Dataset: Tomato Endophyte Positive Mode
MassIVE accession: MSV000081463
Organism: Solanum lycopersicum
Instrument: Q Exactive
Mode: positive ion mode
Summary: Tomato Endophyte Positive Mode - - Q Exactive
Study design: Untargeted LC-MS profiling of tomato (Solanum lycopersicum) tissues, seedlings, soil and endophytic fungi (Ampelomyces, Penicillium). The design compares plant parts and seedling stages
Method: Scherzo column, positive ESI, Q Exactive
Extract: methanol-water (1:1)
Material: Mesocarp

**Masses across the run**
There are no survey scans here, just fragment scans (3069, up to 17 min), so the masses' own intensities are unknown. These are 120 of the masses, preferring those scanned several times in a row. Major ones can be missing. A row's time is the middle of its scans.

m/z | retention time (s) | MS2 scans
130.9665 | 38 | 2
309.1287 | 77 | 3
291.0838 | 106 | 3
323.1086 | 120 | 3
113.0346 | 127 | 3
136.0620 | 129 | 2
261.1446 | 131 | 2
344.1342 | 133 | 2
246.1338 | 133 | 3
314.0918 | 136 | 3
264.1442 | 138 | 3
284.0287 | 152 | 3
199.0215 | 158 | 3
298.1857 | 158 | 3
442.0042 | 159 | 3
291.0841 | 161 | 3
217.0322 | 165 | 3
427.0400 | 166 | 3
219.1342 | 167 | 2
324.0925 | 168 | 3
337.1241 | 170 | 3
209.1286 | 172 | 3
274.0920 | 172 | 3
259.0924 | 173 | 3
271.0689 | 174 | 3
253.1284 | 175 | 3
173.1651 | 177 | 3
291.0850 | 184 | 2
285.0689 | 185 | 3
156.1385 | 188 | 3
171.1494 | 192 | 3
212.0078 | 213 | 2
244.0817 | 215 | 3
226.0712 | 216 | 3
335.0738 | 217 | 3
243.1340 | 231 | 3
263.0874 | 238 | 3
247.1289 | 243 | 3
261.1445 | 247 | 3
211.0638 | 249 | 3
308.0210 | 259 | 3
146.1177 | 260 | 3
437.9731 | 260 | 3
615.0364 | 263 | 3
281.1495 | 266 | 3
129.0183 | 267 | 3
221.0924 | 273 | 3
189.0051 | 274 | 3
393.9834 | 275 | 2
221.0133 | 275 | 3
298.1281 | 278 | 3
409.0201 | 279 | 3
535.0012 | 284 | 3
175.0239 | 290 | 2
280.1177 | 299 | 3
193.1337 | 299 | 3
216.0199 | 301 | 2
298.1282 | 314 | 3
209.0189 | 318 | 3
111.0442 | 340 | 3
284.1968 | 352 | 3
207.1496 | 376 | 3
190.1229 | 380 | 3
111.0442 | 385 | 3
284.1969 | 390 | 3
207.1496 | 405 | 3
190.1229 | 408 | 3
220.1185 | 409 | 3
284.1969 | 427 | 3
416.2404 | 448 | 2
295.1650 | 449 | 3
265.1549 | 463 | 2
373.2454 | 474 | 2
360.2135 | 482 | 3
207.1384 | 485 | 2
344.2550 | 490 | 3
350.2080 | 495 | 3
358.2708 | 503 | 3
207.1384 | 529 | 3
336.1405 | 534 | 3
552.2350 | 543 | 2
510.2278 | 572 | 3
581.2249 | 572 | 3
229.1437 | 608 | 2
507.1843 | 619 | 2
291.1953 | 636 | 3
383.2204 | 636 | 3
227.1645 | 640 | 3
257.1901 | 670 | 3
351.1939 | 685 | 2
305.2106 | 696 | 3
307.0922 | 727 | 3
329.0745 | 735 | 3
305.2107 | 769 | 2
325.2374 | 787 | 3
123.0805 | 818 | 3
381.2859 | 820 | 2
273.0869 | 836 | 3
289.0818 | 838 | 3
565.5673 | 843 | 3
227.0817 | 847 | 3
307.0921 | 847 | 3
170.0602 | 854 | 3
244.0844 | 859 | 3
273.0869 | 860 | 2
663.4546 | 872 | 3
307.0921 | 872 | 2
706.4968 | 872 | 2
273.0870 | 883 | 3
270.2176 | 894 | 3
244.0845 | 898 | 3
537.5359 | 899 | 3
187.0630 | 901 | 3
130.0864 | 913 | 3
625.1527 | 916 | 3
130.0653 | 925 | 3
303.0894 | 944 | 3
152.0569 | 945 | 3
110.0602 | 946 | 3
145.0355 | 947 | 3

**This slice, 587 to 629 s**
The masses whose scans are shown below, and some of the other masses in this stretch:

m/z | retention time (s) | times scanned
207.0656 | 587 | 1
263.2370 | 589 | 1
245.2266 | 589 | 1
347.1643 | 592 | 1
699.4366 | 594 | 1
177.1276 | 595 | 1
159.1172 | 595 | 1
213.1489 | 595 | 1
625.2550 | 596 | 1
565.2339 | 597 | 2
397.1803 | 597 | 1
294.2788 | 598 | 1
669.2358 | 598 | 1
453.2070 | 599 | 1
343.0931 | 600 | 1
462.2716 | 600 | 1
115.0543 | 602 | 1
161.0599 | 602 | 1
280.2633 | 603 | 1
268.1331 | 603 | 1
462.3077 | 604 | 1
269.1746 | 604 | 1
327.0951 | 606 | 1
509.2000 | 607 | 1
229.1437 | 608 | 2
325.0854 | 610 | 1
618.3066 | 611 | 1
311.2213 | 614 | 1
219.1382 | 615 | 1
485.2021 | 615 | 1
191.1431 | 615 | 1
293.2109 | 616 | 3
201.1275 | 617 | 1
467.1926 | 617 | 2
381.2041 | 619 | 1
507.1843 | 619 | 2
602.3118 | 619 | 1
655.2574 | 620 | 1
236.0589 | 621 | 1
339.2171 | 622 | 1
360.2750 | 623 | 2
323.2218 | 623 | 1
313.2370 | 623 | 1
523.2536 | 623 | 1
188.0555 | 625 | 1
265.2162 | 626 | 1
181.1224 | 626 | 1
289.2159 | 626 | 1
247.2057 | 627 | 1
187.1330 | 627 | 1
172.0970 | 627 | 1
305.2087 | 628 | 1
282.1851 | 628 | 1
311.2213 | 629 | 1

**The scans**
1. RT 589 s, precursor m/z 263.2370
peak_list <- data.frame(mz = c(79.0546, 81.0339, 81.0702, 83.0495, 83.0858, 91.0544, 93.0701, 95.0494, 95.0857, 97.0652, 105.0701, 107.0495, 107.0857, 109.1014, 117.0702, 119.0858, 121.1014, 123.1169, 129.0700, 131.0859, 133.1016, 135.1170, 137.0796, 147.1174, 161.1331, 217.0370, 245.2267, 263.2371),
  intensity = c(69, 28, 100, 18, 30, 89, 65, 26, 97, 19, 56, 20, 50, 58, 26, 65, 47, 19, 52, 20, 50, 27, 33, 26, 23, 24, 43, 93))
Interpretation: Composition C18H31O+; not identified further. Confidence 1.00. Likely class: Fatty Acyls.
Peaks:
  79.0546 C6H7+
  81.0339 C5H5O+
  81.0702 C6H9+
  83.0495 C5H7O+
  83.0858 C6H11+
  91.0544 C7H7+
  93.0701 C7H9+
  95.0494 C6H7O+
  95.0857 C7H11+
  97.0652 C6H9O+
  105.0701 C8H9+
  107.0495 C7H7O+
  107.0857 C8H11+
  109.1014 C8H13+
  117.0702 C9H9+
  119.0858 C9H11+
  121.1014 C9H13+
  123.1169 C9H15+
  131.0859 C10H11+
  133.1016 C10H13+
  135.1170 C10H15+
  147.1174 C11H15+
  161.1331 C12H17+
  245.2267 C18H29+ (H2O lost)
  263.2371 C18H31O+ (precursor)

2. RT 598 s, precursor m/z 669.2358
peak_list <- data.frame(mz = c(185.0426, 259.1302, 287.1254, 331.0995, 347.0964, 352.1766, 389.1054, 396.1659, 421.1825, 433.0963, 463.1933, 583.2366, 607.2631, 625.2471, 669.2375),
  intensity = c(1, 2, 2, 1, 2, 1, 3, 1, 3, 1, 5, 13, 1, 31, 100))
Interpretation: Ion C29H42NaO16+, likely [M+Na]+ of C29H42O16; structure open. Confidence 0.97.
Peaks:
  259.1302 C14H20NaO3+
  287.1254 C15H20NaO4+
  389.1054 C14H22NaO11+
  421.1825 C20H30NaO8+
  463.1933 C22H32NaO9+
  583.2366 C26H40NaO13+ (C3H2O3 lost)
  625.2471 C28H42NaO14+ (CO2 lost)
  669.2375 C29H42NaO16+ (precursor)

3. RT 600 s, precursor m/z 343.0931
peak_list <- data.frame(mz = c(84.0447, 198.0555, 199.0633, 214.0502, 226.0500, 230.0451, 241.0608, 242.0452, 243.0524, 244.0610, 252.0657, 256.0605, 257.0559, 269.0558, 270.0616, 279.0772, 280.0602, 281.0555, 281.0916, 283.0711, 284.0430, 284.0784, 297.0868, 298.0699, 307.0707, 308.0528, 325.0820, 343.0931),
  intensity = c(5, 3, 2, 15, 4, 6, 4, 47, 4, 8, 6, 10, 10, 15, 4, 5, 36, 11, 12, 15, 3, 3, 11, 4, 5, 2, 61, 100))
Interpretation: Ion C17H15N2O6+, likely [M+H]+ of C17H14N2O6; structure open. Confidence 0.89.
Peaks:
  84.0447 C4H6NO+
  198.0555 C12H8NO2+
  214.0502 C12H8NO3+
  226.0500 C13H8NO3+
  230.0451 C12H8NO4+
  241.0608 C13H9N2O3+
  242.0452 C13H8NO4+
  244.0610 C13H10NO4+ (C4H5NO2 lost)
  252.0657 C15H10NO3+ (C2H5NO3 lost)
  256.0605 C14H10NO4+ (C3H5NO2 lost)
  257.0559 C13H9N2O4+ (C4H6O2 lost)
  269.0558 C14H9N2O4+ (C3H6O2 lost)
  279.0772 C16H11N2O3+ (CH2O2 + H2O lost)
  280.0602 C16H10NO4+ (CH5NO2 lost)
  281.0555 C15H9N2O4+ (C2H6O2 lost)
  281.0916 C16H13N2O3+ (CH2O3 lost)
  283.0711 C15H11N2O4+ (C2H4O2 lost)
  297.0868 C16H13N2O4+ (CH2O2 lost)
  307.0707 C17H11N2O4+ (2 H2O lost)
  325.0820 C17H13N2O5+ (H2O lost)
  343.0931 C17H15N2O6+ (precursor)

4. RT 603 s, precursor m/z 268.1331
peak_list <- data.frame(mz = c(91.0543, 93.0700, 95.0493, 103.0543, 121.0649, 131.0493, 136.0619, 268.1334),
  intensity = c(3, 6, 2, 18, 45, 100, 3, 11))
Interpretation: Composition C17H18NO2+; not identified further. Confidence 1.00. Likely class: Cinnamic acids and derivatives.
Peaks:
  93.0700 C7H9+
  103.0543 C8H7+
  121.0649 C8H9O+
  131.0493 C9H7O+
  268.1334 C17H18NO2+ (precursor)

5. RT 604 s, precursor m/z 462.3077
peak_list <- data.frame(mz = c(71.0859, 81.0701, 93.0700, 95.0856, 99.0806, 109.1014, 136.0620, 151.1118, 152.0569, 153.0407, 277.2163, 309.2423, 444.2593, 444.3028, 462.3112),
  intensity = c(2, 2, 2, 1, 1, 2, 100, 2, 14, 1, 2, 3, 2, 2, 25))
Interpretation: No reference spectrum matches. Formula candidates: C24H40N5O4+ 0.18. Low-mass fragments fit 136.0620 C5H6N5+.

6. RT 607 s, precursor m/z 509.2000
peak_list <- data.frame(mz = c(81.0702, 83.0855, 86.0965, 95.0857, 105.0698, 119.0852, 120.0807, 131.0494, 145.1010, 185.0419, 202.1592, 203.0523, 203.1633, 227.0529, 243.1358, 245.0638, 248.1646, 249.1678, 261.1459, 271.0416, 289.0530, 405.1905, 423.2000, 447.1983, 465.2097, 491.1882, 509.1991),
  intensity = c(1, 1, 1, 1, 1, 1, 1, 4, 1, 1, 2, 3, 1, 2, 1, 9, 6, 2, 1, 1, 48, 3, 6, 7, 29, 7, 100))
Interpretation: Ion C23H34NaO11+, likely [M+Na]+ of C23H34O11; structure open. Confidence 0.99.
Peaks:
  131.0494 C9H7O+
  203.0523 C6H12NaO6+
  227.0529 C8H12NaO6+
  245.0638 C8H14NaO7+
  289.0530 C9H14NaO9+
  423.2000 C20H32NaO8+ (C3H2O3 lost)
  447.1983 C22H32NaO8+ (CH2O3 lost)
  465.2097 C22H34NaO9+ (CO2 lost)
  491.1882 C23H32NaO10+ (H2O lost)
  509.1991 C23H34NaO11+ (precursor)

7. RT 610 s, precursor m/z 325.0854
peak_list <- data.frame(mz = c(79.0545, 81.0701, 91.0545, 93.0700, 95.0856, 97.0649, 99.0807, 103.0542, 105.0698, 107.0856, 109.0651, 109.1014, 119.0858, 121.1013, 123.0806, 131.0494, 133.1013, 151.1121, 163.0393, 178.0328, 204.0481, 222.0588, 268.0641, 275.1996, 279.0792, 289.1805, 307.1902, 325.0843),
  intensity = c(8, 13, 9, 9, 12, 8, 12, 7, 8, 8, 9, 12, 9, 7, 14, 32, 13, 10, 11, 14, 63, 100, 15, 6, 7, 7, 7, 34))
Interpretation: Ion C14H17N2O5S+, likely [M+H]+ of C14H16N2O5S; structure open. Confidence 0.78. Likely class: Carboxylic acids and derivatives. A better scan would help confirm this.
Peaks:
  79.0545 C6H7+
  81.0701 C6H9+
  91.0545 C7H7+
  93.0700 C7H9+
  95.0856 C7H11+
  97.0649 C6H9O+
  99.0807 C6H11O+
  103.0542 C8H7+
  105.0698 C8H9+
  107.0856 C8H11+
  109.0651 C7H9O+
  109.1014 C8H13+
  119.0858 C9H11+
  121.1013 C9H13+
  123.0806 C8H11O+
  131.0494 C9H7O+
  133.1013 C10H13+
  151.1121 C10H15O+
  163.0393 C9H7O3+
  178.0328 C9H8NOS+
  204.0481 C11H10NOS+
  222.0588 C11H12NO2S+
  268.0641 C12H14NO4S+ (C2H3NO lost)
  279.0792 C13H15N2O3S+ (CH2O2 lost)
  325.0843 C14H17N2O5S+ (precursor)

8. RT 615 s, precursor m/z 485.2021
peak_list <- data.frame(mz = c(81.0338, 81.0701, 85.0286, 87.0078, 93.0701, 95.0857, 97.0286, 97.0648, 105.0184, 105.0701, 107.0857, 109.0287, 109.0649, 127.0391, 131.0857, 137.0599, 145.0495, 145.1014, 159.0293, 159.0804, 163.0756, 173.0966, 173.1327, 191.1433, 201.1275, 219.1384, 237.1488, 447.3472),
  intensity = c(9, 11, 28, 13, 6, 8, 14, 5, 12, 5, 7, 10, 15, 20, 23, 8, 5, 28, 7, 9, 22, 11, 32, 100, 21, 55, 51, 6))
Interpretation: Ion C23H33O11+, likely [M+H]+ of C23H32O11; structure open. Confidence 0.97.
Peaks:
  81.0338 C5H5O+
  81.0701 C6H9+
  85.0286 C4H5O2+
  87.0078 C3H3O3+
  93.0701 C7H9+
  95.0857 C7H11+
  97.0286 C5H5O2+
  97.0648 C6H9O+
  105.0184 C3H5O4+
  105.0701 C8H9+
  107.0857 C8H11+
  109.0287 C6H5O2+
  109.0649 C7H9O+
  127.0391 C6H7O3+
  131.0857 C10H11+
  137.0599 C8H9O2+
  145.0495 C6H9O4+
  145.1014 C11H13+
  159.0293 C6H7O5+
  159.0804 C11H11O+
  163.0756 C10H11O2+
  173.0966 C12H13O+
  173.1327 C13H17+
  191.1433 C13H19O+
  201.1275 C14H17O+
  219.1384 C14H19O2+
  237.1488 C14H21O3+

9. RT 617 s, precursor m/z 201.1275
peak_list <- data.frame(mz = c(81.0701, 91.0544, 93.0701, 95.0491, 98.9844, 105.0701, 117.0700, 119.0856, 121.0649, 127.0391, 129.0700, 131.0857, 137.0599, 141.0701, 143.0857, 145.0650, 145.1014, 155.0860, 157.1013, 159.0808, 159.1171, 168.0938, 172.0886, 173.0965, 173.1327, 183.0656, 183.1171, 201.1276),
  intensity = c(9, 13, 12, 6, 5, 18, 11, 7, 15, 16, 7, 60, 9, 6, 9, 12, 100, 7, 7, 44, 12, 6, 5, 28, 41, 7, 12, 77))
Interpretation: Composition C14H17O+; not identified further. Confidence 1.00.
Peaks:
  81.0701 C6H9+
  91.0544 C7H7+
  93.0701 C7H9+
  95.0491 C6H7O+
  105.0701 C8H9+ (C6H8O lost)
  117.0700 C9H9+ (C5H8O lost)
  119.0856 C9H11+ (C5H6O lost)
  121.0649 C8H9O+ (C6H8 lost)
  129.0700 C10H9+ (C4H8O lost)
  131.0857 C10H11+ (C4H6O lost)
  141.0701 C11H9+ (C3H8O lost)
  143.0857 C11H11+ (C3H6O lost)
  145.0650 C10H9O+ (C4H8 lost)
  145.1014 C11H13+ (C3H4O lost)
  155.0860 C12H11+ (C2H6O lost)
  157.1013 C12H13+ (C2H4O lost)
  159.0808 C11H11O+ (C3H6 lost)
  159.1171 C12H15+ (C2H2O lost)
  173.0965 C12H13O+ (C2H4 lost)
  173.1327 C13H17+ (CO lost)
  183.1171 C14H15+ (H2O lost)
  201.1276 C14H17O+ (precursor)

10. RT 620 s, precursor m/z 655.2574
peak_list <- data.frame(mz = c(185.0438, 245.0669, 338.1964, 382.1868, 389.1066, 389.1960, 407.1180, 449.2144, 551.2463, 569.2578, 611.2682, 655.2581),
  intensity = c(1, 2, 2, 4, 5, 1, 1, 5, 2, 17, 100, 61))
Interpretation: Ion C29H44NaO15+, likely [M+Na]+ of C29H44O15; structure open. Confidence 0.97.
Peaks:
  449.2144 C22H34NaO8+
  569.2578 C26H42NaO12+ (C3H2O3 lost)
  611.2682 C28H44NaO13+ (CO2 lost)
  655.2581 C29H44NaO15+ (precursor)

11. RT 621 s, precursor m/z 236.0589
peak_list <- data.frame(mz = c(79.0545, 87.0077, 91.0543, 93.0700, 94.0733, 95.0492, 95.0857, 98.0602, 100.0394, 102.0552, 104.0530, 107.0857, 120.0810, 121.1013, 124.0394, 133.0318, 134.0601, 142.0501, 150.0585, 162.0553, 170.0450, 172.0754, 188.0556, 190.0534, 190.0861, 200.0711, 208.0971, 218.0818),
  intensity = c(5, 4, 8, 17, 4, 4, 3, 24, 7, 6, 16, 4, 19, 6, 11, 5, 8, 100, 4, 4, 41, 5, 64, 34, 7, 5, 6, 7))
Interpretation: Ion C8H14NO5S+, likely [M+H]+ of C8H13NO5S; structure open. Confidence 0.98. Likely class: Carboxylic acids and derivatives.
Peaks:
  79.0545 C6H7+
  91.0543 C7H7+
  93.0700 C7H9+
  98.0602 C5H8NO+
  100.0394 C4H6NO2+
  102.0552 C4H8NO2+
  104.0530 C4H10NS+
  107.0857 C8H11+
  120.0810 C8H10N+
  124.0394 C6H6NO2+
  133.0318 C5H9O2S+
  134.0601 C8H8NO+
  142.0501 C6H8NO3+ (C2H6O2S lost)
  170.0450 C7H8NO4+
  188.0556 C7H10NO5+ (CH4S lost)
  190.0534 C7H12NO3S+ (CH2O2 lost)
Candidates for C8H13NO5S [M+H]+, with the chance of each:
  2-[(2-carboxyacetyl)amino]-4-methylsulfanylbutanoic acid, CSCCC(NC(=O)CC(=O)O)C(=O)O (in silico) (0.14)
  CSCC(NC(=O)C(C)C(=O)O)C(=O)O (0.03)
  not listed (0.83)

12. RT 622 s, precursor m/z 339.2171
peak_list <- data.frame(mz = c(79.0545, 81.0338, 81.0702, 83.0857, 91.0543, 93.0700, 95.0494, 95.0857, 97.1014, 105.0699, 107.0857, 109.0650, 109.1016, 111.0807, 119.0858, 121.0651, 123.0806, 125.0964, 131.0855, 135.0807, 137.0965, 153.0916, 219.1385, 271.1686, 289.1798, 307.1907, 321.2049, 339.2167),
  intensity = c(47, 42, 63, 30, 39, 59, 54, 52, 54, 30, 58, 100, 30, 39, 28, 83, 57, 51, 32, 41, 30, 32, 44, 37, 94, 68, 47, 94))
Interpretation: Composition C19H31O5+; not identified further. Confidence 1.00.
Peaks:
  79.0545 C6H7+
  81.0338 C5H5O+
  81.0702 C6H9+
  83.0857 C6H11+
  91.0543 C7H7+
  93.0700 C7H9+
  95.0494 C6H7O+
  95.0857 C7H11+
  97.1014 C7H13+
  105.0699 C8H9+
  107.0857 C8H11+
  109.0650 C7H9O+
  109.1016 C8H13+
  111.0807 C7H11O+
  119.0858 C9H11+
  121.0651 C8H9O+
  123.0806 C8H11O+
  125.0964 C8H13O+
  131.0855 C10H11+
  135.0807 C9H11O+
  137.0965 C9H13O+
  153.0916 C9H13O2+
  219.1385 C14H19O2+
  271.1686 C18H23O2+
  289.1798 C18H25O3+
  307.1907 C18H27O4+ (CH4O lost)
  339.2167 C19H31O5+ (precursor)

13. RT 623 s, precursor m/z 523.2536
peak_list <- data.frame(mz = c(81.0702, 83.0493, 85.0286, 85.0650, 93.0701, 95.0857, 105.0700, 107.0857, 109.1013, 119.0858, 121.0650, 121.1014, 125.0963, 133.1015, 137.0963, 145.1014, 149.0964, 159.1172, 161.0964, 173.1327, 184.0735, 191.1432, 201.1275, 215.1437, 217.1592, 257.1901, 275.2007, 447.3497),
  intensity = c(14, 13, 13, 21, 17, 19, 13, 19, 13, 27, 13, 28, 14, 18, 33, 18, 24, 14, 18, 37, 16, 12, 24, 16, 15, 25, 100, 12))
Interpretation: Composition C27H39O10+; not identified further. Confidence 0.91.
Peaks:
  81.0702 C6H9+
  83.0493 C5H7O+
  85.0286 C4H5O2+
  85.0650 C5H9O+
  93.0701 C7H9+
  95.0857 C7H11+
  105.0700 C8H9+
  107.0857 C8H11+
  109.1013 C8H13+
  119.0858 C9H11+
  121.0650 C8H9O+
  121.1014 C9H13+
  125.0963 C8H13O+
  133.1015 C10H13+
  137.0963 C9H13O+
  145.1014 C11H13+
  149.0964 C10H13O+
  159.1172 C12H15+
  161.0964 C11H13O+
  173.1327 C13H17+
  191.1432 C13H19O+
  201.1275 C14H17O+
  215.1437 C15H19O+
  217.1592 C15H21O+
  257.1901 C18H25O+
  275.2007 C18H27O2+

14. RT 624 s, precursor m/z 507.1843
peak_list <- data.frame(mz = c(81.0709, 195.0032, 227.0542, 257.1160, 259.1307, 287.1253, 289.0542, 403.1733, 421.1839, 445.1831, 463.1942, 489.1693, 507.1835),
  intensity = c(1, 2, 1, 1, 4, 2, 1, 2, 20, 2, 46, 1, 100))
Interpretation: Appears at about the same time as scan 8, and together they fit one molecule, C23H32O11, as [M+H]+ there and [M+Na]+ here. The ion is then C23H32NaO11+.
Peaks:
  259.1307 C14H20NaO3+
  287.1253 C15H20NaO4+
  421.1839 C20H30NaO8+ (C3H2O3 lost)
  445.1831 C22H30NaO8+ (CH2O3 lost)
  463.1942 C22H32NaO9+ (CO2 lost)
  507.1835 C23H32NaO11+ (precursor)

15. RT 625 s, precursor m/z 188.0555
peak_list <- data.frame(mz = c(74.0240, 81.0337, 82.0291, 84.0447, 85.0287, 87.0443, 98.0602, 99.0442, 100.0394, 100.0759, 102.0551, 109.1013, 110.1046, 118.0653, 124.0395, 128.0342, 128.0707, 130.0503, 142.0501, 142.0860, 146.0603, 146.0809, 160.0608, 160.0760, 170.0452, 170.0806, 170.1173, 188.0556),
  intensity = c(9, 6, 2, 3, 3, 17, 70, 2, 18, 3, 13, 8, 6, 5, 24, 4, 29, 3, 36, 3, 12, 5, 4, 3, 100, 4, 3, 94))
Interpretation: Composition C7H10NO5+; not identified further. May be an in-source fragment. Confidence 1.00.
Peaks:
  74.0240 C2H4NO2+
  81.0337 C5H5O+
  87.0443 C4H7O2+
  98.0602 C5H8NO+ (C2H2O4 lost)
  100.0394 C4H6NO2+ (C3H4O3 lost)
  102.0551 C4H8NO2+ (C3H2O3 lost)
  124.0395 C6H6NO2+ (CH2O2 + H2O lost)
  128.0342 C5H6NO3+ (C2H4O2 lost)
  142.0501 C6H8NO3+ (CH2O2 lost)
  170.0452 C7H8NO4+ (H2O lost)
  188.0556 C7H10NO5+ (precursor)

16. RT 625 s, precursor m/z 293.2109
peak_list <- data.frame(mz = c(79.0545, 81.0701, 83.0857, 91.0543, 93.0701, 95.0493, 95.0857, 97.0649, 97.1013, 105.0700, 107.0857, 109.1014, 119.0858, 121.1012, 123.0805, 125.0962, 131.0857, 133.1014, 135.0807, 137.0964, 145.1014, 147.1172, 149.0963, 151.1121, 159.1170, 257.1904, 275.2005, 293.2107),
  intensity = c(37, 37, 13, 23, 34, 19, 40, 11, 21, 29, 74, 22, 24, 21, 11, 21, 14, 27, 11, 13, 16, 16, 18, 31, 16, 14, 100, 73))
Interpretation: Composition C18H29O3+; not identified further. Confidence 1.00. Likely class: Fatty Acyls.
Peaks:
  79.0545 C6H7+
  81.0701 C6H9+
  83.0857 C6H11+
  91.0543 C7H7+
  93.0701 C7H9+
  95.0493 C6H7O+
  95.0857 C7H11+
  97.0649 C6H9O+
  97.1013 C7H13+
  105.0700 C8H9+
  107.0857 C8H11+
  109.1014 C8H13+
  119.0858 C9H11+
  121.1012 C9H13+
  123.0805 C8H11O+
  125.0962 C8H13O+
  131.0857 C10H11+
  133.1014 C10H13+
  135.0807 C9H11O+
  137.0964 C9H13O+
  145.1014 C11H13+
  147.1172 C11H15+
  149.0963 C10H13O+
  151.1121 C10H15O+
  159.1170 C12H15+
  257.1904 C18H25O+ (2 H2O lost)
  275.2005 C18H27O2+ (H2O lost)
  293.2107 C18H29O3+ (precursor)

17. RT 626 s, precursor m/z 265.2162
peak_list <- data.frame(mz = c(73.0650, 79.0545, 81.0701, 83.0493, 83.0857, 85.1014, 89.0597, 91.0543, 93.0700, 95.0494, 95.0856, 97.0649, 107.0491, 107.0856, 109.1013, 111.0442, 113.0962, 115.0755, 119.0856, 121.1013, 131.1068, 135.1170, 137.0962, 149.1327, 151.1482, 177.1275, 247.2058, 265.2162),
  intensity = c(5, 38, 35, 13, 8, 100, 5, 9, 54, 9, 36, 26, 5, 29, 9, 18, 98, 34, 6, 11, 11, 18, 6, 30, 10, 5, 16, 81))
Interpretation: Composition C17H29O2+; not identified further. Confidence 0.99.
Peaks:
  73.0650 C4H9O+
  79.0545 C6H7+
  81.0701 C6H9+
  83.0493 C5H7O+
  83.0857 C6H11+
  85.1014 C6H13+
  91.0543 C7H7+
  93.0700 C7H9+
  95.0494 C6H7O+
  95.0856 C7H11+
  97.0649 C6H9O+
  107.0491 C7H7O+
  107.0856 C8H11+
  109.1013 C8H13+
  111.0442 C6H7O2+
  113.0962 C7H13O+
  115.0755 C6H11O2+
  119.0856 C9H11+
  121.1013 C9H13+
  131.1068 C7H15O2+
  135.1170 C10H15+
  137.0962 C9H13O+
  149.1327 C11H17+
  151.1482 C11H19+
  177.1275 C12H17O+ (C5H12O lost)
  247.2058 C17H27O+ (H2O lost)
  265.2162 C17H29O2+ (precursor)

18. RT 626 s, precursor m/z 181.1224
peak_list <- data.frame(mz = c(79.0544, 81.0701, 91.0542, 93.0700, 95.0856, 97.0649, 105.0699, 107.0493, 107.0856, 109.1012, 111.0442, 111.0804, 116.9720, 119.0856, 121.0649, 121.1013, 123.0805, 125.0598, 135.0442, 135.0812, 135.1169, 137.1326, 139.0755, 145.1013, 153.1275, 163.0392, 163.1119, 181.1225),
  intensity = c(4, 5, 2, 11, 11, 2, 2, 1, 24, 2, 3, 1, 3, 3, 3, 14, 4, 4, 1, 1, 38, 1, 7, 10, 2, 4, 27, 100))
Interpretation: Putatively Dihydroactinidiolide (C11H16O2, [M+H]+): C1=C2C(C)(C)CCCC2(C)OC1=O. Compound class: Organoheterocyclic compounds / Benzofurans.
Peaks:
  79.0544 C6H7+
  81.0701 C6H9+
  91.0542 C7H7+ (C4H10O2 lost)
  93.0700 C7H9+ (C4H8O2 lost)
  95.0856 C7H11+ (C4H6O2 lost)
  97.0649 C6H9O+ (C5H8O lost)
  105.0699 C8H9+ (C3H8O2 lost)
  107.0493 C7H7O+ (C4H10O lost)
  107.0856 C8H11+ (C3H6O2 lost)
  109.1012 C8H13+ (C3H4O2 lost)
  111.0442 C6H7O2+ (C5H10 lost)
  119.0856 C9H11+ (C2H6O2 lost)
  121.0649 C8H9O+ (C3H8O lost)
  121.1013 C9H13+ (C2H4O2 lost)
  123.0805 C8H11O+ (C3H6O lost)
  125.0598 C7H9O2+ (C4H8 lost)
  135.1169 C10H15+ (CH2O2 lost)
  137.1326 C10H17+ (CO2 lost)
  139.0755 C8H11O2+ (C3H6 lost)
  145.1013 C11H13+ (2 H2O lost)
  153.1275 C10H17O+ (CO lost)
  163.1119 C11H15O+ (H2O lost)
  181.1225 C11H17O2+ (precursor)

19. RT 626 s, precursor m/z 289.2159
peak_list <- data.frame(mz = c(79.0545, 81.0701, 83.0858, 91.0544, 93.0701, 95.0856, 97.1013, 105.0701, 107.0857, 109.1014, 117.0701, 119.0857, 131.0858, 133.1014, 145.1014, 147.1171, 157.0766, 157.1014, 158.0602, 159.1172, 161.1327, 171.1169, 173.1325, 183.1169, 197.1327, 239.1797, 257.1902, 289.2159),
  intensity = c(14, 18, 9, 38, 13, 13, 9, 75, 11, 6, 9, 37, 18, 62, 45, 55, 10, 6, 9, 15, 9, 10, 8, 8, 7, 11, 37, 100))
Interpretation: Composition C19H29O2+; not identified further. Confidence 1.00.
Peaks:
  79.0545 C6H7+
  81.0701 C6H9+
  83.0858 C6H11+
  91.0544 C7H7+
  93.0701 C7H9+
  95.0856 C7H11+
  97.1013 C7H13+
  105.0701 C8H9+
  107.0857 C8H11+
  109.1014 C8H13+
  117.0701 C9H9+
  119.0857 C9H11+
  131.0858 C10H11+
  133.1014 C10H13+
  145.1014 C11H13+
  147.1171 C11H15+
  157.1014 C12H13+
  159.1172 C12H15+
  161.1327 C12H17+
  171.1169 C13H15+
  173.1325 C13H17+
  239.1797 C18H23+
  257.1902 C18H25O+ (CH4O lost)
  289.2159 C19H29O2+ (precursor)

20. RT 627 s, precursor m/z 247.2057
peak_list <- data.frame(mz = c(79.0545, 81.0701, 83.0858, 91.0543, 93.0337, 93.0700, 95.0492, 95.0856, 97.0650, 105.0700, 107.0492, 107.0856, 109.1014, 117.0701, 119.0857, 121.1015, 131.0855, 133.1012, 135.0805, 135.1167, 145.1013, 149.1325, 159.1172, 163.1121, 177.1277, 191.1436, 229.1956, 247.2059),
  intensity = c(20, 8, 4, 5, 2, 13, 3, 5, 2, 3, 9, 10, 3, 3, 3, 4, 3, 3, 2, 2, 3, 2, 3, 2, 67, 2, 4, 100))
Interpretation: Composition C17H27O+; not identified further. Confidence 0.99.
Peaks:
  79.0545 C6H7+
  81.0701 C6H9+
  83.0858 C6H11+
  91.0543 C7H7+
  93.0700 C7H9+
  95.0492 C6H7O+
  95.0856 C7H11+
  105.0700 C8H9+
  107.0492 C7H7O+
  107.0856 C8H11+
  117.0701 C9H9+
  119.0857 C9H11+
  121.1015 C9H13+
  131.0855 C10H11+
  145.1013 C11H13+
  159.1172 C12H15+ (C5H12O lost)
  177.1277 C12H17O+ (C5H10 lost)
  229.1956 C17H25+ (H2O lost)
  247.2059 C17H27O+ (precursor)

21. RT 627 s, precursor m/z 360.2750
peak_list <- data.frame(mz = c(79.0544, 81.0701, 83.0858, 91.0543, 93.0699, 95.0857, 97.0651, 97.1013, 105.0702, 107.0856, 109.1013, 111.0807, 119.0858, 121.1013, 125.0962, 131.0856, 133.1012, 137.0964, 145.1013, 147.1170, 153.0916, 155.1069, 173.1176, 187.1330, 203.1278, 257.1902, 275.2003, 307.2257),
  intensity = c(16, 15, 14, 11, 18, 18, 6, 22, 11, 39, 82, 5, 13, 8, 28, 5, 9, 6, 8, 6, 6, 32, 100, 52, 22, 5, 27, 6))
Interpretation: Ion C19H38NO5+, likely [M+NH4]+ of C19H34O5; structure open. Confidence 0.98. Likely class: Fatty Acyls.
Peaks:
  79.0544 C6H7+
  81.0701 C6H9+
  83.0858 C6H11+
  91.0543 C7H7+
  93.0699 C7H9+
  95.0857 C7H11+
  97.0651 C6H9O+
  97.1013 C7H13+
  105.0702 C8H9+
  107.0856 C8H11+
  109.1013 C8H13+
  111.0807 C7H11O+
  119.0858 C9H11+
  121.1013 C9H13+
  125.0962 C8H13O+
  131.0856 C10H11+
  133.1012 C10H13+
  137.0964 C9H13O+
  145.1013 C11H13+
  147.1170 C11H15+
  153.0916 C9H13O2+
  155.1069 C9H15O2+
  173.1176 C9H17O3+
  187.1330 C10H19O3+
  203.1278 C10H19O4+
  257.1902 C18H25O+
  275.2003 C18H27O2+
  307.2257 C19H31O3+ (2 H2O + NH3 lost)

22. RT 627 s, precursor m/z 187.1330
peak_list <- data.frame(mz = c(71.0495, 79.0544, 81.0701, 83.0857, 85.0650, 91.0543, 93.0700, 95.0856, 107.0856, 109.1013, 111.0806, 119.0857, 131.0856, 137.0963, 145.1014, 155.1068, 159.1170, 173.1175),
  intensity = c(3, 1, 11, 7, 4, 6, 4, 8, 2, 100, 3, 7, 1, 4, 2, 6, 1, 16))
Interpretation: Ion C10H19O3+, likely [M+H]+ of C10H18O3; structure open. Confidence 0.98. Likely class: Fatty Acyls.
Peaks:
  81.0701 C6H9+
  83.0857 C6H11+
  85.0650 C5H9O+
  91.0543 C7H7+
  95.0856 C7H11+ (C3H8O3 lost)
  109.1013 C8H13+ (C2H6O3 lost)
  119.0857 C9H11+
  137.0963 C9H13O+
  155.1068 C9H15O2+ (CH4O lost)
  173.1175 C9H17O3+ (CH2 lost)
Candidates for C10H18O3 [M+H]+, with the chance of each:
  Methyl 9-oxononanoate, COC(=O)CCCCCCCC=O (0.29)
  not listed (0.71)

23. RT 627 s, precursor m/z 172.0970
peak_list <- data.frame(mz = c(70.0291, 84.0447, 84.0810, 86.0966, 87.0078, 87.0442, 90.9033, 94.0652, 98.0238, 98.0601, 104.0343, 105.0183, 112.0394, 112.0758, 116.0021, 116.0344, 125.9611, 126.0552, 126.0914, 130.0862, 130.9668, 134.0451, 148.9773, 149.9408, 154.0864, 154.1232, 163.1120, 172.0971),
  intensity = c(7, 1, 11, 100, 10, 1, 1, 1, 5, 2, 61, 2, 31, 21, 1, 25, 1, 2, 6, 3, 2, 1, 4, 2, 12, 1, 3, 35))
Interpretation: Composition C8H14NO3+; not identified further. May be an in-source fragment. Confidence 1.00.
Peaks:
  70.0291 C3H4NO+
  84.0810 C5H10N+ (C3H4O3 lost)
  86.0966 C5H12N+ (C3H2O3 lost)
  87.0078 C3H3O3+ (C5H11N lost)
  98.0238 C4H4NO2+ (C4H10O lost)
  104.0343 C3H6NO3+ (C5H8 lost)
  112.0394 C5H6NO2+ (C3H8O lost)
  112.0758 C6H10NO+ (C2H4O2 lost)
  116.0344 C4H6NO3+ (C4H8 lost)
  126.0914 C7H12NO+ (CH2O2 lost)
  154.0864 C8H12NO2+ (H2O lost)
  172.0971 C8H14NO3+ (precursor)

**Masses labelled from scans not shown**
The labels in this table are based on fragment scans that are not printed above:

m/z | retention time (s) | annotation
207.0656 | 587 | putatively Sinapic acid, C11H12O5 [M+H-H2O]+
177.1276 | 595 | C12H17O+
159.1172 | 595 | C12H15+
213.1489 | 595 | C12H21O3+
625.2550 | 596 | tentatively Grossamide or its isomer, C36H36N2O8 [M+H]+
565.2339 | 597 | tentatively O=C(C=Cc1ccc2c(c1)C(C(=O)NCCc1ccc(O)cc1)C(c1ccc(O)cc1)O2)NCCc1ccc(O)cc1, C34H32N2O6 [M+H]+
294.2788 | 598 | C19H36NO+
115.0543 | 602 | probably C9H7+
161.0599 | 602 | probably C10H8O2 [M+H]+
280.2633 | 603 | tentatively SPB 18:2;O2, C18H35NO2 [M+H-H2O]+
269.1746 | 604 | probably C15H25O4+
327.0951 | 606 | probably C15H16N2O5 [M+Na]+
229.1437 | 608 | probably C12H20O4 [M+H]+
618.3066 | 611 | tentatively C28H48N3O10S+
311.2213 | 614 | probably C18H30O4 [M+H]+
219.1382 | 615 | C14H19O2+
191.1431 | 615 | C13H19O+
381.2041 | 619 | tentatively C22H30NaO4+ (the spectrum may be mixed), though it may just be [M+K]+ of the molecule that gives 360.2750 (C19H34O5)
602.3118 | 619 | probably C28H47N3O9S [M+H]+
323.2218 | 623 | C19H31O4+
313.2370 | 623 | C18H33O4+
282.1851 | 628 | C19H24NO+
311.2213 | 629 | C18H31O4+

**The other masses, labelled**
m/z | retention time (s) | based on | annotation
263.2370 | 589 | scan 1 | C18H31O+
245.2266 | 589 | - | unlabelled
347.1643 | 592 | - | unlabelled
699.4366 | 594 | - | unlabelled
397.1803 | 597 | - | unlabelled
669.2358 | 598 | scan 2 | probably C29H42O16 [M+Na]+
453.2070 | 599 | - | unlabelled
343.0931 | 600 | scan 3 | probably C17H14N2O6 [M+H]+
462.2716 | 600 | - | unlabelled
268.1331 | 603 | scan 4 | C17H18NO2+
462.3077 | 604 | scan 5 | unlabelled
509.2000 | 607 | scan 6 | probably C23H34O11 [M+Na]+
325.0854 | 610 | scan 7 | probably C14H16N2O5S [M+H]+
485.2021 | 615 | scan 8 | probably C23H32O11 [M+H]+
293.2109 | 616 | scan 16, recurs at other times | C18H29O3+ (perhaps background, or a peak's tail)
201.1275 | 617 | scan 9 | C14H17O+
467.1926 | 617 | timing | probably [M+H-H2O]+ of the molecule that gives 485.2021 (C23H32O11)
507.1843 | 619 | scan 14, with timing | probably [M+Na]+ of the molecule that gives 485.2021 (C23H32O11)
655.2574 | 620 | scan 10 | probably C29H44O15 [M+Na]+
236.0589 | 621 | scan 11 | probably C8H13NO5S [M+H]+
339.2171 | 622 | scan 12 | C19H31O5+
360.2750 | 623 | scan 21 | probably C19H34O5 [M+NH4]+
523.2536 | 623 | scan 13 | C27H39O10+
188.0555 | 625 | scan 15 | C7H10NO5+
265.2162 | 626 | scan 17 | C17H29O2+
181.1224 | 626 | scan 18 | putatively Dihydroactinidiolide, C11H16O2 [M+H]+
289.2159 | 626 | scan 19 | C19H29O2+
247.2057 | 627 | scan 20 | C17H27O+
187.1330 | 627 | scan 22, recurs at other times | probably C10H18O3 [M+H]+ (perhaps background, or a peak's tail)
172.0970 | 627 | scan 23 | C8H14NO3+
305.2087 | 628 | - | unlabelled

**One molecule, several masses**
- At 615 s, 3 masses probably come from one molecule, C23H32O11: 485.2021 [M+H]+, 507.1843 [M+Na]+ and 467.1926 [M+H-H2O]+.